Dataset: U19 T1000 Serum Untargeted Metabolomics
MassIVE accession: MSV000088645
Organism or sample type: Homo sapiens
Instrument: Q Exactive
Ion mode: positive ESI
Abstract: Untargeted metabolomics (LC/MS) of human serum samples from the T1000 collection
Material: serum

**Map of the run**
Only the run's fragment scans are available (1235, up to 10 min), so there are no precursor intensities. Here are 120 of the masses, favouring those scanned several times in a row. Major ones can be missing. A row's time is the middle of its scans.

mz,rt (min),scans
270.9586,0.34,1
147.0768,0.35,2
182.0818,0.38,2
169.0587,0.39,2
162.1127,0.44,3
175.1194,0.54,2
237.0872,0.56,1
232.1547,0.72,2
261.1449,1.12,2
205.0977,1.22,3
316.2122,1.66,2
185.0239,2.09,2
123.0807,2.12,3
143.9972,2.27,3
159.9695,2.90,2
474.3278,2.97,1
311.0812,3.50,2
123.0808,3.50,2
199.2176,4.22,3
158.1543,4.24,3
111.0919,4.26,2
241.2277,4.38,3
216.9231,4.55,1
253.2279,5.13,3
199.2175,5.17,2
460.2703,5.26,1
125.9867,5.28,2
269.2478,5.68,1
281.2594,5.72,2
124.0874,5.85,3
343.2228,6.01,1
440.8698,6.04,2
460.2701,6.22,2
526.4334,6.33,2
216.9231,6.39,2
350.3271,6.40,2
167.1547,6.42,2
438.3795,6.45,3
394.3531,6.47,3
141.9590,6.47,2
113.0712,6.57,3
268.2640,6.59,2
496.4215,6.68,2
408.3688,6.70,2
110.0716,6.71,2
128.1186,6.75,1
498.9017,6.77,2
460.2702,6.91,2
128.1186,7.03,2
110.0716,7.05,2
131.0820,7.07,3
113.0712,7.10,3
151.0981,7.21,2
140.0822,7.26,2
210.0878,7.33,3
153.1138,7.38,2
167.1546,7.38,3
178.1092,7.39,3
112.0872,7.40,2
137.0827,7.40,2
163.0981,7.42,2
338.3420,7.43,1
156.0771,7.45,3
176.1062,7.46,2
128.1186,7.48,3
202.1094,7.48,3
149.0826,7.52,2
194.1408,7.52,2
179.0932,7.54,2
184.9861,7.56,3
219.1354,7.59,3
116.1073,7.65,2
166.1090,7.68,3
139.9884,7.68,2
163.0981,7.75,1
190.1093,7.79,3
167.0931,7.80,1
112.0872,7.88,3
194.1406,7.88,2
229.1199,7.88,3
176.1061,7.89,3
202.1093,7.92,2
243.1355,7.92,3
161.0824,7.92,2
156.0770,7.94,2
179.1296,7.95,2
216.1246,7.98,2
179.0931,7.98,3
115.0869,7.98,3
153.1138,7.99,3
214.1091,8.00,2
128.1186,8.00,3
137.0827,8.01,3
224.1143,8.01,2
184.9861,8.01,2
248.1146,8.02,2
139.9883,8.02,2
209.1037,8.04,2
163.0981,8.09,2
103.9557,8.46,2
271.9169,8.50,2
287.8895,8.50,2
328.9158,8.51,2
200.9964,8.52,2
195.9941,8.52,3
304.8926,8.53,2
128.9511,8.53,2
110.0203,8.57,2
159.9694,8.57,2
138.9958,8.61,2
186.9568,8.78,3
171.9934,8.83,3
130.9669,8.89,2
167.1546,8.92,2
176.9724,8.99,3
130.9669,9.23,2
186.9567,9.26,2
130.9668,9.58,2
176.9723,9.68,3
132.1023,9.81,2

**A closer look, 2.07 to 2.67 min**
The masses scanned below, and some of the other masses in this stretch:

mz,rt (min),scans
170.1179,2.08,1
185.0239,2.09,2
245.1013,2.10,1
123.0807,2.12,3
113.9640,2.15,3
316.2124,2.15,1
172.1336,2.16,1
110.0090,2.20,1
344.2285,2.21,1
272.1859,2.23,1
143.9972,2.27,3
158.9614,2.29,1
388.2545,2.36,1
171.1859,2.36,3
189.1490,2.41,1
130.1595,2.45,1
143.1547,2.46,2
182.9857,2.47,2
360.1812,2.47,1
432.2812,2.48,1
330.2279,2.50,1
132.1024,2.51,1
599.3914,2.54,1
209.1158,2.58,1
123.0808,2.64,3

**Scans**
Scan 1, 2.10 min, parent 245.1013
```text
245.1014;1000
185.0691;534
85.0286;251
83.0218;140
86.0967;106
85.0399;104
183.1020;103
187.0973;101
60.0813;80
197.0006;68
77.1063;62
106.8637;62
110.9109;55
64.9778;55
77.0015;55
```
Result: Ion formula probably C10H14N4NaO2+.
Peak assignments:
60.0813 = C3H10N+ (loss of C7H4N3NaO2)
85.0286 = C4H5O2+ (loss of C6H9N4Na)
85.0399 = C3H5N2O+ (loss of C7H9N2NaO)
86.0967 = C5H12N+ (loss of C5H2N3NaO2)
185.0691 = C9H10N2NaO+ (loss of CH4N2O)
245.1014 = C10H14N4NaO2+ precursor

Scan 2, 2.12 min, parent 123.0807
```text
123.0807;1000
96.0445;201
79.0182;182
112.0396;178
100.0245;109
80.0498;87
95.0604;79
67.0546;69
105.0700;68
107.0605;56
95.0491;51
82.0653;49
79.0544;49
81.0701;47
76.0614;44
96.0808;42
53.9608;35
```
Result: Likely formula C8H10O ([M+H]+, ion C8H11O+).

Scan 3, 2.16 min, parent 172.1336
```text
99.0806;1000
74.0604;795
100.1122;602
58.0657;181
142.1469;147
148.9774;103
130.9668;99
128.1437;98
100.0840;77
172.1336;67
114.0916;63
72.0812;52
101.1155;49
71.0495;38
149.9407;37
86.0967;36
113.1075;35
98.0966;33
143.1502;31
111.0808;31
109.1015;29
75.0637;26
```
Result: Likely formula C9H17NO2 ([M+H]+, ion C9H18NO2+).
Peak assignments:
58.0657 = C3H8N+ (loss of C6H10O2)
72.0812 = C4H10N+ (loss of C5H8O2)
74.0604 = C3H8NO+ (loss of C6H10O)
99.0806 = C6H11O+ (loss of C3H7NO)
100.1122 = C6H14N+ (loss of C3H4O2)
114.0916 = C6H12NO+ (loss of C3H6O)
128.1437 = C8H18N+ (loss of CO2)
172.1336 = C9H18NO2+ precursor

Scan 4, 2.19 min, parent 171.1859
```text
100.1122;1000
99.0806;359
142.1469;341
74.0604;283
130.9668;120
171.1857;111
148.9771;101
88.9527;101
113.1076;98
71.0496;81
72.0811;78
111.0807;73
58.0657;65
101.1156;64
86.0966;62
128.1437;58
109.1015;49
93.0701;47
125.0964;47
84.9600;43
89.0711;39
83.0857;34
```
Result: Likely formula C10H22N2 ([M+H]+, ion C10H23N2+).
Peak assignments:
58.0657 = C3H8N+ (loss of C7H15N)
72.0811 = C4H10N+ (loss of C6H13N)
86.0966 = C5H12N+ (loss of C5H11N)
93.0701 = C7H9+
100.1122 = C6H14N+ (loss of C4H9N)
113.1076 = C6H13N2+ (loss of C4H10)
128.1437 = C8H18N+ (loss of C2H5N)
171.1857 = C10H23N2+ precursor

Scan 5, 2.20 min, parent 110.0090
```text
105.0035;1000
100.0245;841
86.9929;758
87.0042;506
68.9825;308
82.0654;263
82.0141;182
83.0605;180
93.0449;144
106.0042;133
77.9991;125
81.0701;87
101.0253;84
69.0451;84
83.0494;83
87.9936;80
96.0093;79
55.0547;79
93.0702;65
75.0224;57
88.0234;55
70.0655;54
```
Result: Probably not a sample metabolite as such: magnesium adduct ion, MgC3H4NO2+.

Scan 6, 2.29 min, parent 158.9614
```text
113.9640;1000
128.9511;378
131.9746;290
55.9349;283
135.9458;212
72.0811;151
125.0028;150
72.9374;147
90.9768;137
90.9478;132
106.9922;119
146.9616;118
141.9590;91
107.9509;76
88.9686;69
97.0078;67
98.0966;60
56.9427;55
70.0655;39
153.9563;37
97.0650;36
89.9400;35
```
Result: Likely salt cluster ion.

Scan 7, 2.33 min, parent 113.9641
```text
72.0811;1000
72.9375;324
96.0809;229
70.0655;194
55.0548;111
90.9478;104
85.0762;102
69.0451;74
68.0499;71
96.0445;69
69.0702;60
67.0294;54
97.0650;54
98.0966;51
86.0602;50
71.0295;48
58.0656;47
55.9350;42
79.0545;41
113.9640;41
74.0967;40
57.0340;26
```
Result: Unknown.

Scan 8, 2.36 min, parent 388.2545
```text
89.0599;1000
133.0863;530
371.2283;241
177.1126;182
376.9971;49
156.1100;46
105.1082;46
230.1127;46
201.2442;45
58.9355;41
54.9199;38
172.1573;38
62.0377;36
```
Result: Likely Octaethylene glycol, OCCOCCOCCOCCOCCOCCOCCOCCO (C16H34O9, [M+NH4]+). Likely class: Organooxygen compounds.
Peak assignments:
89.0599 = C4H9O2+ (piece *CCOCCO)
133.0863 = C6H13O3+ (piece *CCOCCOCCO)
177.1126 = C8H17O4+ (piece *CCOCCOCCOCCO)
371.2283 = C16H35O9+ (loss of NH3)
Structure candidates for C16H34O9 [M+NH4]+, most likely first:
Octaethylene glycol, OCCOCCOCCOCCOCCOCCOCCOCCO 89%
something else 11%

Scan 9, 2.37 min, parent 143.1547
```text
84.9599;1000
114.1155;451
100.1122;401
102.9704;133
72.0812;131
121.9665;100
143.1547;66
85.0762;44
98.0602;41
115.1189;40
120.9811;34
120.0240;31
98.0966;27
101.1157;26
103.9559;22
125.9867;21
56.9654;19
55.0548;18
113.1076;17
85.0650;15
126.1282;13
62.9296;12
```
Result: Likely formula C8H18N2 ([M+H]+, ion C8H19N2+). Much of the strong signal is not assigned to this ion.

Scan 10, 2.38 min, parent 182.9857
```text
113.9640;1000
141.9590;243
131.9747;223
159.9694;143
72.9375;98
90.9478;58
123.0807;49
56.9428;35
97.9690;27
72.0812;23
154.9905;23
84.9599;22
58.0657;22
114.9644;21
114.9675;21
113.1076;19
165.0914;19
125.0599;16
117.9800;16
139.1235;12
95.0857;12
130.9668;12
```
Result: Likely inorganic or metal-containing ion.

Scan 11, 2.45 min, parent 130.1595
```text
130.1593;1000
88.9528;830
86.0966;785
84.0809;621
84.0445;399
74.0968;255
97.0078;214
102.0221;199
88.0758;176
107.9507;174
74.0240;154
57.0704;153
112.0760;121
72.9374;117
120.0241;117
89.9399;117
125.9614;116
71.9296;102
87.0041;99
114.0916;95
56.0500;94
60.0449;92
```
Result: Ion formula probably C8H20N+. This scan alone may not settle the call.

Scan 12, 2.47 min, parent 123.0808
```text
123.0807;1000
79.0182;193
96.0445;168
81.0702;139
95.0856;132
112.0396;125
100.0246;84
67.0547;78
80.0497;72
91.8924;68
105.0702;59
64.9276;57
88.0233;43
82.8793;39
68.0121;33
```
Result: Likely formula C8H10O ([M+H]+, ion C8H11O+).

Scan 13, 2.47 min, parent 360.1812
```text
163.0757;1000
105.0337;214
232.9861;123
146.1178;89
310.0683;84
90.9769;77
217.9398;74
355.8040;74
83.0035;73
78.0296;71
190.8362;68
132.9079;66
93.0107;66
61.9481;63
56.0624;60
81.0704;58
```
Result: The ion is C20H26NO5+. This scan alone may not settle the call.
Peak assignments:
81.0704 = C6H9+
105.0337 = C7H5O+
146.1178 = C7H16NO2+
163.0757 = C10H11O2+ (loss of C10H15NO3)

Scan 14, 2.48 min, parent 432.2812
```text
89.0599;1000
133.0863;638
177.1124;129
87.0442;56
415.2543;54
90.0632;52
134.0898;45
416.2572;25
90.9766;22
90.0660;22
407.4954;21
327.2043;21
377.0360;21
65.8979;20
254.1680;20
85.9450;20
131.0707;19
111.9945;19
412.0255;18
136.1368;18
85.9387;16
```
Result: Likely Nonaethylene glycol, OCCOCCOCCOCCOCCOCCOCCOCCOCCO (C18H38O10, [M+NH4]+). Likely class: Organooxygen compounds.
Peak assignments:
87.0442 = C4H7O2+
89.0599 = C4H9O2+ (piece *CCOCCO)
133.0863 = C6H13O3+ (piece *CCOCCOCCO)
177.1124 = C8H17O4+ (piece *CCOCCOCCOCCO)
415.2543 = C18H39O10+ (loss of NH3)
Structure candidates for C18H38O10 [M+NH4]+, most likely first:
Nonaethylene glycol, OCCOCCOCCOCCOCCOCCOCCOCCOCCO 86%
something else 14%

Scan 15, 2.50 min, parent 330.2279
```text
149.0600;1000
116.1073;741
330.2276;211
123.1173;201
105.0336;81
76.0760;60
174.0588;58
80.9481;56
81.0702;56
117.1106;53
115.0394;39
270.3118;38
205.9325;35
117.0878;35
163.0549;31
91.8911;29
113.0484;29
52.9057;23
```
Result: Ion formula probably C17H32NO5+. This scan alone may not settle the call.
Peak assignments:
76.0760 = C3H10NO+
81.0702 = C6H9+
105.0336 = C7H5O+
116.1073 = C6H14NO+
123.1173 = C9H15+
149.0600 = C9H9O2+
330.2276 = C17H32NO5+ precursor

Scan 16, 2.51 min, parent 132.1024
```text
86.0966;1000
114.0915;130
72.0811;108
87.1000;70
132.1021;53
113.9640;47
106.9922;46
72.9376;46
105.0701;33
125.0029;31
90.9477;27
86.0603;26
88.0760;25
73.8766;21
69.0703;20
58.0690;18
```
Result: Tentatively Leucine, CC(C)CC(N)C(=O)O or a related isomer (C6H13NO2, [M+H]+). Likely class: Carboxylic acids and derivatives.
Peak assignments:
72.0811 = C4H10N+ (loss of C2H4O2)
86.0966 = C5H12N+ (loss of CH2O2)
114.0915 = C6H12NO+ (loss of H2O)
132.1021 = C6H14NO2+ precursor

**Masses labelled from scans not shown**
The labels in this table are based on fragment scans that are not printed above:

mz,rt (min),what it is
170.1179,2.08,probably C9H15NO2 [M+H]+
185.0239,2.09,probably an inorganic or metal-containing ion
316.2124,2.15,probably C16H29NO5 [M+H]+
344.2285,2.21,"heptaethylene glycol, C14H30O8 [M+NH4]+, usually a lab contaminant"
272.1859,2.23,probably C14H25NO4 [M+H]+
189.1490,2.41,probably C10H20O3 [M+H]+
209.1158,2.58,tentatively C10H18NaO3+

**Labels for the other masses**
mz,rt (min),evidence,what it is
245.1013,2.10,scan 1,tentatively C10H14N4NaO2+
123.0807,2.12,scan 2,probably C8H10O [M+H]+
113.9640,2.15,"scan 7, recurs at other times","not assigned (perhaps background, or a peak's tail)"
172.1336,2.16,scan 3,probably C9H17NO2 [M+H]+
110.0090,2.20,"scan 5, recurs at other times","probably a magnesium adduct ion (perhaps background, or a peak's tail)"
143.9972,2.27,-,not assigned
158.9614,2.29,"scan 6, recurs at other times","probably a salt cluster ion (perhaps background, or a peak's tail)"
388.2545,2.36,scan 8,"likely Octaethylene glycol, C16H34O9 [M+NH4]+, usually a lab contaminant"
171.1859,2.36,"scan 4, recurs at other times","probably C10H22N2 [M+H]+ (perhaps background, or a peak's tail)"
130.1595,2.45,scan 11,tentatively C8H20N+
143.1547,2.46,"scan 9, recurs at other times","probably C8H18N2 [M+H]+ (the spectrum may be mixed) (perhaps background, or a peak's tail)"
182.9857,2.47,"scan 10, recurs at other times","probably an inorganic or metal-containing ion (perhaps background, or a peak's tail)"
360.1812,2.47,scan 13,probably C20H26NO5+
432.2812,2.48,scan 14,"likely Nonaethylene glycol, C18H38O10 [M+NH4]+, usually a lab contaminant"
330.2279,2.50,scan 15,tentatively C17H32NO5+
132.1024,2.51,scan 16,"tentatively Leucine or an isomer, C6H13NO2 [M+H]+"
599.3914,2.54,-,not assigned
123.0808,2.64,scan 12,probably C8H10O [M+H]+